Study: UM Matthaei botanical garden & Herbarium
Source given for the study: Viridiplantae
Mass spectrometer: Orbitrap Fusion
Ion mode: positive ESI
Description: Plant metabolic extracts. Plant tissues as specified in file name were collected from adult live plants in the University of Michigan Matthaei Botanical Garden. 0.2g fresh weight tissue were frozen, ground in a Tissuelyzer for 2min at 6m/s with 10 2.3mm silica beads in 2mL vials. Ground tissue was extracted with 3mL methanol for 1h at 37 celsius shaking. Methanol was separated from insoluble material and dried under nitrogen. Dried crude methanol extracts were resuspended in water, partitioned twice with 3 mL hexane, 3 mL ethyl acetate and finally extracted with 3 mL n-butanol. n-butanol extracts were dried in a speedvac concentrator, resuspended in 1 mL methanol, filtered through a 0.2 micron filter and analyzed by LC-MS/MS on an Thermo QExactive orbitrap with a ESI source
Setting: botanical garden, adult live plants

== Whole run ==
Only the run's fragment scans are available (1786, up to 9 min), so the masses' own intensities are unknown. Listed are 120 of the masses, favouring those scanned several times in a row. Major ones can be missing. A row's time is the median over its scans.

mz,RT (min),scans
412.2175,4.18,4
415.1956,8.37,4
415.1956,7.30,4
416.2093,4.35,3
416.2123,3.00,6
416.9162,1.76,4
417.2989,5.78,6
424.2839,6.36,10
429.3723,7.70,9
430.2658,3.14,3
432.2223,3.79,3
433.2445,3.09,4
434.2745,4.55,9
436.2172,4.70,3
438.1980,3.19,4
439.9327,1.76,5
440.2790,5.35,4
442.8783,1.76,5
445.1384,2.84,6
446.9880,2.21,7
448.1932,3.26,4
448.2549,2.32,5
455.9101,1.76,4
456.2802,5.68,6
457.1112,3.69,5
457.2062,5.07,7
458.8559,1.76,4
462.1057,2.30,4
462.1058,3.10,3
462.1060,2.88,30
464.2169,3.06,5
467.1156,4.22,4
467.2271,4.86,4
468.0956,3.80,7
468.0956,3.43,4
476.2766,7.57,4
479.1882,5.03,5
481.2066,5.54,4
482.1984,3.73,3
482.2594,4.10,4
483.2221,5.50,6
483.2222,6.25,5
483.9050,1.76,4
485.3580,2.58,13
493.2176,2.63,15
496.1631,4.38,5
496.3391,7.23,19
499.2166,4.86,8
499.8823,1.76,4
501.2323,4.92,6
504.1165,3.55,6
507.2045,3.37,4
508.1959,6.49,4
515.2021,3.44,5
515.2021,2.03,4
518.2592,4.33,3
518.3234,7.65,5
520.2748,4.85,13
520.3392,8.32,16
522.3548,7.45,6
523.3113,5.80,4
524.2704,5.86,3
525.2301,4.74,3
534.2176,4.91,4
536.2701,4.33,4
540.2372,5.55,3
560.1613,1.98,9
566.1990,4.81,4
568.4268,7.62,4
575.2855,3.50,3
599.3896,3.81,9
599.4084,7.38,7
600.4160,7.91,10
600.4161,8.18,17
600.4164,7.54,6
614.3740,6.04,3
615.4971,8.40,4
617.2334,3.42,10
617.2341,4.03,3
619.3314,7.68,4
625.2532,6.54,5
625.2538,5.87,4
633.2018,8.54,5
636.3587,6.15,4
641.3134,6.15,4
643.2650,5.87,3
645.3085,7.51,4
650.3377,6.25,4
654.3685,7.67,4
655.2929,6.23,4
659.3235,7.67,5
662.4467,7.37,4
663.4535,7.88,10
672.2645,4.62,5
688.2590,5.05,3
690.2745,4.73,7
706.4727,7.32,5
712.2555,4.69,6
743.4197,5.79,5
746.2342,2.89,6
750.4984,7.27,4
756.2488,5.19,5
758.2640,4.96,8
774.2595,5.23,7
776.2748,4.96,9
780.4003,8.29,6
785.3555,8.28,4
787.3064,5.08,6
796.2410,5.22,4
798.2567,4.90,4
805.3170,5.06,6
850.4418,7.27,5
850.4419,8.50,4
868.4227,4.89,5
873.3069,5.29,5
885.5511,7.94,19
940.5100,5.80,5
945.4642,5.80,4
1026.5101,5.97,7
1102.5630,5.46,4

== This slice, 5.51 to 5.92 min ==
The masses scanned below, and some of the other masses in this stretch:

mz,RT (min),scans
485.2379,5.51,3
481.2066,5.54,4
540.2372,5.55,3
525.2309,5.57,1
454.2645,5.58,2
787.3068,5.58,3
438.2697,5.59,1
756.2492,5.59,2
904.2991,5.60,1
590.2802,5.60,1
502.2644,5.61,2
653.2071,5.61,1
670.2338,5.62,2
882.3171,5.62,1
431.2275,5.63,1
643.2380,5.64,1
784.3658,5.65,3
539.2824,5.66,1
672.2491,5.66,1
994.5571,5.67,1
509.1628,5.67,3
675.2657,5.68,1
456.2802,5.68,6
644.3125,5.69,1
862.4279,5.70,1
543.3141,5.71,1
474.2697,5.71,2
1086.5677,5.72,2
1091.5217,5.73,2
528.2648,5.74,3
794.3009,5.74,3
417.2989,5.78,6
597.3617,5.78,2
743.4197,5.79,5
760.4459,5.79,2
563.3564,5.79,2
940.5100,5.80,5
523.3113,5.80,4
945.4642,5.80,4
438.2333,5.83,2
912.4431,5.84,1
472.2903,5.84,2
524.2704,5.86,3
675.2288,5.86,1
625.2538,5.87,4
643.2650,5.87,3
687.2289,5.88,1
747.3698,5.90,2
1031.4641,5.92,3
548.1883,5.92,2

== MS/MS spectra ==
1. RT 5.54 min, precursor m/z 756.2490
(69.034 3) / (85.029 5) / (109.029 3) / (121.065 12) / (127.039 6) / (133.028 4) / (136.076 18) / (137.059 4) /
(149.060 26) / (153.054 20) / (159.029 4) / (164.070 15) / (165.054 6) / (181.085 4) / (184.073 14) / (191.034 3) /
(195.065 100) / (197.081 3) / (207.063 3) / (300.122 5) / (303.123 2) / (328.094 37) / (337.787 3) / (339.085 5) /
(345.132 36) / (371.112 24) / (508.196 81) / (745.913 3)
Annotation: Likely formula C37H41NO16 ([M+H]+, ion C37H42NO16+). (p = 0.76).
Peak assignments:
- m/z 508.196 C28H30NO8+
- m/z 371.112 C20H19O7+
- m/z 345.132 C19H21O6+
- m/z 339.085 C19H15O6+
- m/z 328.094 C18H16O6+•
- m/z 195.065 C10H11O4+
- m/z 181.085 C10H13O3+
- m/z 165.054 C9H9O3+
- m/z 164.070 C9H10NO2+
- m/z 153.054 C8H9O3+
- m/z 149.060 C9H9O2+
- m/z 136.076 C8H10NO+
- m/z 133.028 C8H5O2+
- m/z 127.039 C6H7O3+
- m/z 121.065 C8H9O+
- m/z 85.029 C4H5O2+

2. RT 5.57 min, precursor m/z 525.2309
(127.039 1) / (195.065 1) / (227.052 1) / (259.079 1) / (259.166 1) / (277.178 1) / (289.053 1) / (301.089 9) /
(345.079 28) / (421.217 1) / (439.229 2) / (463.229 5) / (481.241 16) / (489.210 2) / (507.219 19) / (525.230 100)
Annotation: Likely formula C24H38O11 ([M+Na]+, ion C24H38NaO11+). A better scan would help confirm this. (p = 0.80).
Peak assignments:
- m/z 525.230 C24H38NaO11+ (precursor)
- m/z 507.219 C24H36NaO10+ (loss of H2O)
- m/z 481.241 C23H38NaO9+ (loss of CO2)
- m/z 463.229 C23H36NaO8+ (loss of CH2O3)
- m/z 439.229 C21H36NaO8+ (loss of C3H2O3)
- m/z 345.079 C12H18NaO10+
- m/z 301.089 C11H18NaO8+
- m/z 289.053 C9H14NaO9+

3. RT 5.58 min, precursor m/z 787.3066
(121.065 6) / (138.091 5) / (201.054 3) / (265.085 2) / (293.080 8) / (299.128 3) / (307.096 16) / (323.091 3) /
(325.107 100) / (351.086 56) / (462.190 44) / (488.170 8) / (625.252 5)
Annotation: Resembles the [M+H]+ spectrum of Grossamide or its isomer (COc1cc(C2Oc3c(OC)cc(C=CC(=O)NCCc4ccc(O)cc4)cc3C2C(=O)NCCc2ccc(O)cc2)ccc1O, m/z 625.2544); the precursor differs by +C6H10O5. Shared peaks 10, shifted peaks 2. That gives C42H46N2O13 ([M+H]+). The formula is firmer than the structure.
Peak assignments:
- m/z 462.190 C27H28NO6+
- m/z 351.086 C20H15O6+
- m/z 325.107 C19H17O5+
- m/z 307.096 C19H15O4+
- m/z 299.128 C18H19O4+
- m/z 265.085 C17H13O3+
- m/z 201.054 C12H9O3+
- m/z 121.065 C8H9O+

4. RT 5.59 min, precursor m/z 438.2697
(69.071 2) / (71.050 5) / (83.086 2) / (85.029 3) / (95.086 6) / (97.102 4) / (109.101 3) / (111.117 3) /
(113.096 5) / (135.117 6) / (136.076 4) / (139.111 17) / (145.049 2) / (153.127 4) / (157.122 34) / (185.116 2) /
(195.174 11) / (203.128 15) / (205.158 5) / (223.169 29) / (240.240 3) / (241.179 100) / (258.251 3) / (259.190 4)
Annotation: Likely formula C20H36O9 ([M+NH4]+, ion C20H40NO9+). (p = 0.91).
Peak assignments:
- m/z 259.190 C14H27O4+
- m/z 241.179 C14H25O3+
- m/z 223.169 C14H23O2+
- m/z 205.158 C14H21O+
- m/z 203.128 C10H19O4+
- m/z 195.174 C13H23O+
- m/z 157.122 C9H17O2+
- m/z 139.111 C9H15O+
- m/z 135.117 C10H15+
- m/z 113.096 C7H13O+
- m/z 95.086 C7H11+
- m/z 71.050 C4H7O+

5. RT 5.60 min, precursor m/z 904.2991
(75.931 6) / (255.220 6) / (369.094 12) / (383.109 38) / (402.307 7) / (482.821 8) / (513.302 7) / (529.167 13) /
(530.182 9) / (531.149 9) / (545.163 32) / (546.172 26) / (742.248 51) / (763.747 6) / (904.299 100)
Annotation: Ion formula probably C44H51NNaO18+. (p = 0.69).
Peak assignments:
- m/z 904.299 C44H51NNaO18+ (precursor)
- m/z 546.172 C28H29NNaO9+
- m/z 545.163 C25H30NaO12+
- m/z 530.182 C30H28NO8+
- m/z 529.167 C25H30NaO11+
- m/z 369.094 C18H18NaO7+

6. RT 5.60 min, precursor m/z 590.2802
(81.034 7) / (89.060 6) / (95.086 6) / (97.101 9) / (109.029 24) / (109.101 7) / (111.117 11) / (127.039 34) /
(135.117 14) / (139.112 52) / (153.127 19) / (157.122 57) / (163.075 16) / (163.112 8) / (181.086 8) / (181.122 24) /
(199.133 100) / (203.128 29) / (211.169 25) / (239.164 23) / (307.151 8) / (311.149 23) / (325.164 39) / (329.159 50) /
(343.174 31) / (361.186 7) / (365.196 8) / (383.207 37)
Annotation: Likely formula C27H40O13 ([M+NH4]+, ion C27H44NO13+). A better scan would help confirm this. (p = 0.85).
Peak assignments:
- m/z 383.207 C20H31O7+
- m/z 365.196 C20H29O6+
- m/z 361.186 C17H29O8+
- m/z 329.159 C16H25O7+
- m/z 325.164 C17H25O6+
- m/z 311.149 C16H23O6+
- m/z 239.164 C14H23O3+
- m/z 211.169 C13H23O2+
- m/z 203.128 C10H19O4+
- m/z 199.133 C11H19O3+
- m/z 181.122 C11H17O2+
- m/z 181.086 C10H13O3+
- m/z 163.112 C11H15O+
- m/z 163.075 C10H11O2+
- m/z 157.122 C9H17O2+
- m/z 153.127 C10H17O+
- m/z 139.112 C9H15O+
- m/z 135.117 C10H15+
- m/z 127.039 C6H7O3+
- m/z 111.117 C8H15+
- m/z 109.101 C8H13+
- m/z 109.029 C6H5O2+
- m/z 97.101 C7H13+
- m/z 95.086 C7H11+
- m/z 89.060 C4H9O2+
- m/z 81.034 C5H5O+

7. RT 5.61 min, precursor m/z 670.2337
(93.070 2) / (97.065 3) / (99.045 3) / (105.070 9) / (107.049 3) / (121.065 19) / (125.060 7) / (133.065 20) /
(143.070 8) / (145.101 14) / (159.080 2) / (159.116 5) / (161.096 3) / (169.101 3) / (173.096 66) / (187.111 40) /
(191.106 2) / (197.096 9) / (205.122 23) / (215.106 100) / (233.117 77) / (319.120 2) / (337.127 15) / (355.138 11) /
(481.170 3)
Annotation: Ion formula probably C30H40NO16+. (p = 0.62).
Peak assignments:
- m/z 355.138 C17H23O8+
- m/z 337.127 C17H21O7+
- m/z 233.117 C14H17O3+
- m/z 215.106 C14H15O2+
- m/z 205.122 C13H17O2+
- m/z 197.096 C14H13O+
- m/z 187.111 C13H15O+
- m/z 173.096 C12H13O+
- m/z 159.116 C12H15+
- m/z 145.101 C11H13+
- m/z 143.070 C7H11O3+
- m/z 133.065 C9H9O+
- m/z 125.060 C7H9O2+
- m/z 121.065 C8H9O+
- m/z 105.070 C8H9+

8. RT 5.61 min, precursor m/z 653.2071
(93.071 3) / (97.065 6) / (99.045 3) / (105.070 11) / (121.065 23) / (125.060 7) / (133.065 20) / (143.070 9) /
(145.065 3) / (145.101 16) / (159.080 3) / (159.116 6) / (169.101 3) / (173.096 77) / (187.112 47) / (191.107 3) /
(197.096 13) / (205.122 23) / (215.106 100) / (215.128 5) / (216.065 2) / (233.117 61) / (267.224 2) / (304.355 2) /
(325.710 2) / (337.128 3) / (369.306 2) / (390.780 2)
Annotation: Ion C30H37O16+; neutral C30H36O16, RDBE 13; structure open.
Peak assignments:
- m/z 233.117 C14H17O3+
- m/z 215.128 C11H19O4+
- m/z 215.106 C14H15O2+
- m/z 205.122 C13H17O2+
- m/z 197.096 C14H13O+
- m/z 187.112 C13H15O+
- m/z 173.096 C12H13O+
- m/z 159.116 C12H15+
- m/z 145.101 C11H13+
- m/z 143.070 C7H11O3+
- m/z 133.065 C9H9O+
- m/z 125.060 C7H9O2+
- m/z 121.065 C8H9O+
- m/z 105.070 C8H9+
- m/z 97.065 C6H9O+

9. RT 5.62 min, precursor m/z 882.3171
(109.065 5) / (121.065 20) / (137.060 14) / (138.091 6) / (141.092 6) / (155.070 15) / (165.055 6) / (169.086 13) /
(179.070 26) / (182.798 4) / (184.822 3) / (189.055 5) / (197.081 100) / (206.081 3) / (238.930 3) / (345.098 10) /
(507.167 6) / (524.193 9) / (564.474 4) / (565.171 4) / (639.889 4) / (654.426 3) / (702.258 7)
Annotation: Ion formula probably C44H52NO18+. Another ion of the same compound would help confirm this. (p = 0.81).
Peak assignments:
- m/z 565.171 C30H29O11+
- m/z 524.193 C28H30NO9+
- m/z 507.167 C28H27O9+
- m/z 197.081 C10H13O4+
- m/z 189.055 C11H9O3+
- m/z 179.070 C10H11O3+
- m/z 169.086 C9H13O3+
- m/z 165.055 C9H9O3+
- m/z 155.070 C8H11O3+
- m/z 141.092 C8H13O2+
- m/z 138.091 C8H12NO+
- m/z 137.060 C8H9O2+
- m/z 121.065 C8H9O+
- m/z 109.065 C7H9O+

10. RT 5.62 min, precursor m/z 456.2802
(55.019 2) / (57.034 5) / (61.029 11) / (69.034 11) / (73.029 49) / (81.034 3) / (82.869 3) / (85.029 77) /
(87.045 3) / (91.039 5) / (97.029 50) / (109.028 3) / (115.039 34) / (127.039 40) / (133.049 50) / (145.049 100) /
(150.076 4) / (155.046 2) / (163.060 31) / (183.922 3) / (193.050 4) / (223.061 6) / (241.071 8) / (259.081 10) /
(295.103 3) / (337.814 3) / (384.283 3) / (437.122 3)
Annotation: Tentatively CCCCCCCCOC1OC(COC2OC(C)C(O)C(O)C2O)C(O)C(O)C1O or a related isomer (C20H38O10, [M+NH4]+). (p = 0.52). Likely class: Fatty Acyls.
Peak assignments:
- m/z 241.071 C11H13O6+
- m/z 223.061 C11H11O5+
- m/z 193.050 C10H9O4+
- m/z 163.060 C6H11O5+
- m/z 150.076 C5H12NO4+
- m/z 145.049 C6H9O4+
- m/z 133.049 C5H9O4+
- m/z 127.039 C6H7O3+
- m/z 115.039 C5H7O3+
- m/z 97.029 C5H5O2+
- m/z 91.039 C3H7O3+
- m/z 85.029 C4H5O2+
- m/z 73.029 C3H5O2+
- m/z 69.034 C4H5O+
- m/z 61.029 C2H5O2+
- m/z 57.034 C3H5O+

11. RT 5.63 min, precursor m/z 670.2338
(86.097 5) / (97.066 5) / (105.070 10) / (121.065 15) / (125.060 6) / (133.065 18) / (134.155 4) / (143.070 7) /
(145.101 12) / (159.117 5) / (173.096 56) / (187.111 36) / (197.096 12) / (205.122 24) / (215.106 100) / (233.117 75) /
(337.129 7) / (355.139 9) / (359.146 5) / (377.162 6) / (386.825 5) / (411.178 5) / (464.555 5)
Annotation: Ion formula probably C30H40NO16+. (p = 0.62).
Peak assignments:
- m/z 355.139 C17H23O8+
- m/z 337.129 C17H21O7+
- m/z 233.117 C14H17O3+
- m/z 215.106 C14H15O2+
- m/z 205.122 C13H17O2+
- m/z 197.096 C14H13O+
- m/z 187.111 C13H15O+
- m/z 173.096 C12H13O+
- m/z 159.117 C12H15+
- m/z 145.101 C11H13+
- m/z 143.070 C7H11O3+
- m/z 133.065 C9H9O+
- m/z 125.060 C7H9O2+
- m/z 121.065 C8H9O+
- m/z 105.070 C8H9+
- m/z 97.066 C6H9O+

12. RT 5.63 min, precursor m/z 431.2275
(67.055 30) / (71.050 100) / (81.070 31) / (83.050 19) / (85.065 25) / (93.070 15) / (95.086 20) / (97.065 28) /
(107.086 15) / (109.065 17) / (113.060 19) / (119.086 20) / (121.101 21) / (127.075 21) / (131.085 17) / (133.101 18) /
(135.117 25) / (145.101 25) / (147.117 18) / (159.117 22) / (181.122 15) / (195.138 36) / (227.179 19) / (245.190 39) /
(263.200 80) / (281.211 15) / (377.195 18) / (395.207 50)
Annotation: Losses from the precursor: 2 H2O to 395.207, 3 H2O to 377.195. Fragments with one fitting formula: 159.117 C12H15+, 147.117 C11H15+, 135.117 C10H15+, 133.101 C10H13+, 131.085 C10H11+, 127.075 C7H11O2+, 121.101 C9H13+, 119.086 C9H11+, 113.060 C6H9O2+, 109.065 C7H9O+, 107.086 C8H11+, 97.065 C6H9O+, 95.086 C7H11+, 93.070 C7H9+, 85.065 C5H9O+, 83.050 C5H7O+, 81.070 C6H9+. No confident formula. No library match.

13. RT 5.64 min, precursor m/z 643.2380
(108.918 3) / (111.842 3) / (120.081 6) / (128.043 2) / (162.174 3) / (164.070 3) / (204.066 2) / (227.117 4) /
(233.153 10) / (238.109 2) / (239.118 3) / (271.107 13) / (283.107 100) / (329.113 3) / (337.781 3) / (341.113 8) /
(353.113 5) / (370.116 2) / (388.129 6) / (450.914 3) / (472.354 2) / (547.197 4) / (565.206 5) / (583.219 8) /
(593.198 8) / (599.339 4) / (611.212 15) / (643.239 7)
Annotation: Ion formula probably C33H39O13+. Another ion of the same compound would help confirm this. Some main peaks are unassigned, so the spectrum may be mixed.

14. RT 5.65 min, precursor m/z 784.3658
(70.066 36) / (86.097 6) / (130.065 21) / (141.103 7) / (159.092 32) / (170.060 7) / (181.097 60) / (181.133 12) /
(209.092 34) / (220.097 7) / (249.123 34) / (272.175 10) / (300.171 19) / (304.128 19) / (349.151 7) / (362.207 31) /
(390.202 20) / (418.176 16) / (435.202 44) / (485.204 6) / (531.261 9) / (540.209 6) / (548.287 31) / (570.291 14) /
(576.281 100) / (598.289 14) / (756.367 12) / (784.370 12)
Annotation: Fragments with one fitting formula: 159.092 C10H11N2+, 141.103 C7H13N2O+, 130.065 C9H8N+, 86.097 C5H12N+. Often a marker: 159.092 (tryptophan immonium), 130.065 (indole methylene); isomers are possible. No confident formula. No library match.

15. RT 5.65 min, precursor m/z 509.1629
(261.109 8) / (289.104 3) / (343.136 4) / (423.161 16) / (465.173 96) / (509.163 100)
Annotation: Likely formula C22H30O12 ([M+Na]+, ion C22H30NaO12+). (p = 0.87).
Peak assignments:
- m/z 509.163 C22H30NaO12+ (precursor)
- m/z 465.173 C21H30NaO10+ (loss of CO2)
- m/z 423.161 C19H28NaO9+ (loss of C3H2O3)
- m/z 343.136 C14H24NaO8+
- m/z 261.109 C13H18NaO4+

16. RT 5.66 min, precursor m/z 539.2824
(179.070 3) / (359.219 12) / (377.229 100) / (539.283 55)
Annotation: The ion is C26H44NaO10+. (p = 0.99).
Peak assignments:
- m/z 539.283 C26H44NaO10+ (precursor)
- m/z 377.229 C20H34NaO5+
- m/z 359.219 C20H32NaO4+

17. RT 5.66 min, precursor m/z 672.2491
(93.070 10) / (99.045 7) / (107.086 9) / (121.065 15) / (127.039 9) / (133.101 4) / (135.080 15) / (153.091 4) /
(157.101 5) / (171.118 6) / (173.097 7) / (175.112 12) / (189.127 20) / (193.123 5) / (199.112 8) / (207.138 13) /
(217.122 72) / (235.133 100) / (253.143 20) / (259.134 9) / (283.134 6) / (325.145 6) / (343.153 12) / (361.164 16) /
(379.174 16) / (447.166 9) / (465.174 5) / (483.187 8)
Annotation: Likely formula C30H38O16 ([M+NH4]+, ion C30H42NO16+). (p = 0.75).
Peak assignments:
- m/z 483.187 C23H31O11+
- m/z 447.166 C23H27O9+
- m/z 379.174 C20H27O7+
- m/z 361.164 C20H25O6+
- m/z 343.153 C20H23O5+
- m/z 259.134 C16H19O3+
- m/z 253.143 C14H21O4+
- m/z 235.133 C14H19O3+
- m/z 217.122 C14H17O2+
- m/z 207.138 C13H19O2+
- m/z 199.112 C14H15O+
- m/z 193.123 C12H17O2+
- m/z 189.127 C13H17O+
- m/z 175.112 C12H15O+
- m/z 173.097 C12H13O+
- m/z 171.118 C13H15+
- m/z 157.101 C12H13+
- m/z 153.091 C9H13O2+
- m/z 135.080 C9H11O+
- m/z 133.101 C10H13+
- m/z 127.039 C6H7O3+
- m/z 121.065 C8H9O+
- m/z 107.086 C8H11+
- m/z 99.045 C5H7O2+
- m/z 93.070 C7H9+

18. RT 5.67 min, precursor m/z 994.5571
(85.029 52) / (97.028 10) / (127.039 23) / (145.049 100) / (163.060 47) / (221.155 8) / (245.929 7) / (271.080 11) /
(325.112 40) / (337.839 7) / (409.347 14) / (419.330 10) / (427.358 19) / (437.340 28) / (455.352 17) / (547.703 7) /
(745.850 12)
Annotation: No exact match. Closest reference: Mogroside III-A1, CC(CCC(OC1OC(COC2OC(CO)C(O)C(O)C2O)C(O)C(O)C1OC1OC(CO)C(O)C(O)C1O)C(C)(C)O)C1CCC2(C)C3CC=C4C(CCC(O)C4(C)C)C3(C)C(O)CC12C ([M+NH4]+ 980.5789), shifted by +13.9793 (+O -H2). 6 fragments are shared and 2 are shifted. So [M+NH4]+ of C48H80O20. Treat the relationship as a lead only.
Peak assignments:
- m/z 455.352 C30H47O3+
- m/z 437.340 C30H45O2+
- m/z 325.112 C12H21O10+
- m/z 163.060 C6H11O5+
- m/z 145.049 C6H9O4+
- m/z 127.039 C6H7O3+
- m/z 97.028 C5H5O2+
- m/z 85.029 C4H5O2+

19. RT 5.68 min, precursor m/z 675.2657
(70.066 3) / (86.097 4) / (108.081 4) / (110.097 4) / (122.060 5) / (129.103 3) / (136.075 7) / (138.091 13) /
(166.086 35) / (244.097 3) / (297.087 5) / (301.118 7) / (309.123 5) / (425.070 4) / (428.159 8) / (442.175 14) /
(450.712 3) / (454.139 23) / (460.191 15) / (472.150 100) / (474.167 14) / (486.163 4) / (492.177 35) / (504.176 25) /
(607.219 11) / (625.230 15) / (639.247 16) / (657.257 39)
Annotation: Likely formula C35H38N4O10 ([M+H]+, ion C35H39N4O10+). (p = 0.99). Likely class: Tetrapyrroles and derivatives.
Peak assignments:
- m/z 657.257 C35H37N4O9+ (loss of H2O)
- m/z 639.247 C35H35N4O8+ (loss of 2 H2O)
- m/z 625.230 C34H33N4O8+
- m/z 607.219 C34H31N4O7+
- m/z 504.176 C27H26N3O7+
- m/z 492.177 C26H26N3O7+
- m/z 474.167 C26H24N3O6+
- m/z 472.150 C26H22N3O6+
- m/z 454.139 C26H20N3O5+
- m/z 442.175 C26H24N3O4+
- m/z 309.123 C18H17N2O3+
- m/z 301.118 C16H17N2O4+
- m/z 297.087 C16H13N2O4+
- m/z 166.086 C9H12NO2+
- m/z 138.091 C8H12NO+
- m/z 136.075 C8H10NO+
- m/z 122.060 C7H8NO+
- m/z 108.081 C7H10N+
- m/z 86.097 C5H12N+

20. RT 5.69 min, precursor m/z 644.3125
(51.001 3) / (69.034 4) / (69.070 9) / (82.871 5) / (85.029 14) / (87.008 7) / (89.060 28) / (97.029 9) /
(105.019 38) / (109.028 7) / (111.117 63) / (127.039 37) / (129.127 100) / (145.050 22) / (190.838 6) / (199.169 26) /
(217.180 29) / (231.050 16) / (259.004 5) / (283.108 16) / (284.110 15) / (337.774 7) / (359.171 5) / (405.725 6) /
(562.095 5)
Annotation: Likely formula C27H46O16 ([M+NH4]+, ion C27H50NO16+). (p = 0.98).
Peak assignments:
- m/z 359.171 C17H27O8+
- m/z 231.050 C9H11O7+
- m/z 217.180 C12H25O3+
- m/z 199.169 C12H23O2+
- m/z 145.050 C6H9O4+
- m/z 129.127 C8H17O+
- m/z 127.039 C6H7O3+
- m/z 111.117 C8H15+
- m/z 109.028 C6H5O2+
- m/z 105.019 C3H5O4+
- m/z 97.029 C5H5O2+
- m/z 89.060 C4H9O2+
- m/z 87.008 C3H3O3+
- m/z 85.029 C4H5O2+
- m/z 69.070 C5H9+

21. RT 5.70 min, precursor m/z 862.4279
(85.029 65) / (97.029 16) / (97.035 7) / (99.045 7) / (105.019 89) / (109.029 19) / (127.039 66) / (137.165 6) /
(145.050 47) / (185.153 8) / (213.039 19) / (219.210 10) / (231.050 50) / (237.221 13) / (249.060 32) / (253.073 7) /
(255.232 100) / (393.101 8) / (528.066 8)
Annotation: Fragments with one fitting formula: 145.050 C6H9O4+, 127.039 C6H7O3+, 109.029 C6H5O2+, 105.019 C3H5O4+, 99.045 C5H7O2+, 85.029 C4H5O2+. No confident formula. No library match.

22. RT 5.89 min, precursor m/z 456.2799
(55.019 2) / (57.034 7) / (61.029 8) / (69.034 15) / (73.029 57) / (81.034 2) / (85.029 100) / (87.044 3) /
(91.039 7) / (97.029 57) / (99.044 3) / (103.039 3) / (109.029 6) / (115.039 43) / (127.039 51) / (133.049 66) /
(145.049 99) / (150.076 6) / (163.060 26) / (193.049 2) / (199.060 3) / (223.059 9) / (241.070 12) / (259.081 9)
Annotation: Tentatively CCCCCCCCOC1OC(COC2OC(C)C(O)C(O)C2O)C(O)C(O)C1O or a related isomer (C20H38O10, [M+NH4]+). (p = 0.52).
Peak assignments:
- m/z 241.070 C11H13O6+
- m/z 223.059 C11H11O5+
- m/z 163.060 C6H11O5+
- m/z 150.076 C5H12NO4+
- m/z 145.049 C6H9O4+
- m/z 133.049 C5H9O4+
- m/z 127.039 C6H7O3+
- m/z 115.039 C5H7O3+
- m/z 109.029 C6H5O2+
- m/z 97.029 C5H5O2+
- m/z 91.039 C3H7O3+
- m/z 85.029 C4H5O2+
- m/z 73.029 C3H5O2+
- m/z 69.034 C4H5O+
- m/z 61.029 C2H5O2+
- m/z 57.034 C3H5O+

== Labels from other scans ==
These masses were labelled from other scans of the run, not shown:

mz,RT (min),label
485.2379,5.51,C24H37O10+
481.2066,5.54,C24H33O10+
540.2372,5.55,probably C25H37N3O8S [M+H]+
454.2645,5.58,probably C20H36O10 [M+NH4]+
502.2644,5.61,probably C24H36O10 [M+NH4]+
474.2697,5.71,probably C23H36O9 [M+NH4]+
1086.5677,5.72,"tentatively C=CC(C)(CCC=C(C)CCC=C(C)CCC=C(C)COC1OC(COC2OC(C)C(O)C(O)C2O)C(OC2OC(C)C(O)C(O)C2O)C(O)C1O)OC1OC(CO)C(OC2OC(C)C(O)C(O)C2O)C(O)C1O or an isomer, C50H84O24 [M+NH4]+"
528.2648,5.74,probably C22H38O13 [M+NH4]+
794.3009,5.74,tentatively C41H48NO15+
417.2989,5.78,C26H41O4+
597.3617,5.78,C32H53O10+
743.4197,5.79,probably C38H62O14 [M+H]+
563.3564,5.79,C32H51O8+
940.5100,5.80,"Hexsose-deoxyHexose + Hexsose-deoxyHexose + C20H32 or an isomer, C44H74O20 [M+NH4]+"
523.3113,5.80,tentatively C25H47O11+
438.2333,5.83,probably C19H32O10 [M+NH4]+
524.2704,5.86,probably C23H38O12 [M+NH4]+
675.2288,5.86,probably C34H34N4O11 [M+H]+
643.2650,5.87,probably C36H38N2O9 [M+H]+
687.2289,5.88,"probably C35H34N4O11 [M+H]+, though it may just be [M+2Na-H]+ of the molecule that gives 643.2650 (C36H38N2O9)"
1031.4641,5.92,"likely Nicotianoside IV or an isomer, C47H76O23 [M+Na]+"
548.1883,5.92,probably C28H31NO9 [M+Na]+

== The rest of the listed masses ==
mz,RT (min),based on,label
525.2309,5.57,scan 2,probably C24H38O11 [M+Na]+
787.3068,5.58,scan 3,probably C42H46N2O13 [M+H]+
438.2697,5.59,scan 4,probably C20H36O9 [M+NH4]+
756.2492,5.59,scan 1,probably C37H41NO16 [M+H]+
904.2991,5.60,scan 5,tentatively C44H51NNaO18+
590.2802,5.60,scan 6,probably C27H40O13 [M+NH4]+
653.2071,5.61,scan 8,C30H37O16+
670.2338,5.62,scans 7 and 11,tentatively C30H40NO16+
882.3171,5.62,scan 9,tentatively C44H52NO18+
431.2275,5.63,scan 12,unlabelled
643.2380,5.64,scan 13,tentatively C33H39O13+ (the spectrum may be mixed)
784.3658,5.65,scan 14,unlabelled
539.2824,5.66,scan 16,C26H44NaO10+
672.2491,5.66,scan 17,probably C30H38O16 [M+NH4]+
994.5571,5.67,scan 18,probably C48H80O20 [M+NH4]+
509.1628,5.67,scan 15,probably C22H30O12 [M+Na]+
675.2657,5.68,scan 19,probably C35H38N4O10 [M+H]+
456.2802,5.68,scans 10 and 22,"tentatively CCCCCCCCOC1OC(COC2OC(C)C(O)C(O)C2O)C(O)C(O)C1O or an isomer, C20H38O10 [M+NH4]+"
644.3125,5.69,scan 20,probably C27H46O16 [M+NH4]+
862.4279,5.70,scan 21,unlabelled
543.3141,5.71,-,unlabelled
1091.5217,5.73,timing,probably [M+Na]+ of the molecule that gives 1086.5677 (C50H84O24)
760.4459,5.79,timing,probably [M+NH4]+ of the molecule that gives 743.4197 (C38H62O14)
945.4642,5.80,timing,probably [M+Na]+ of the molecule that gives 940.5100 (C44H74O20)
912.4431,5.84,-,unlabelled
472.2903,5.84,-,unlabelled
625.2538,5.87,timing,probably [M+H-H2O]+ of the molecule that gives 643.2650 (C36H38N2O9)
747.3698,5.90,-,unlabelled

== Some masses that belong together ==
- At 5.72 min, 2 masses probably come from one molecule, tentatively C=CC(C)(CCC=C(C)CCC=C(C)CCC=C(C)COC1OC(COC2OC(C)C(O)C(O)C2O)C(OC2OC(C)C(O)C(O)C2O)C(O)C1O)OC1OC(CO)C(OC2OC(C)C(O)C(O)C2O)C(O)C1O or an isomer (C50H84O24): 1086.5677 [M+NH4]+ and 1091.5217 [M+Na]+.
- At 5.79 min, 2 masses probably come from one molecule, C38H62O14: 743.4197 [M+H]+ and 760.4459 [M+NH4]+.
- At 5.80 min, 2 masses probably come from one molecule, Hexsose-deoxyHexose + Hexsose-deoxyHexose + C20H32 or an isomer (C44H74O20): 940.5100 [M+NH4]+ and 945.4642 [M+Na]+.
- At 5.87 min, 2 masses probably come from one molecule, C36H38N2O9: 643.2650 [M+H]+ and 625.2538 [M+H-H2O]+.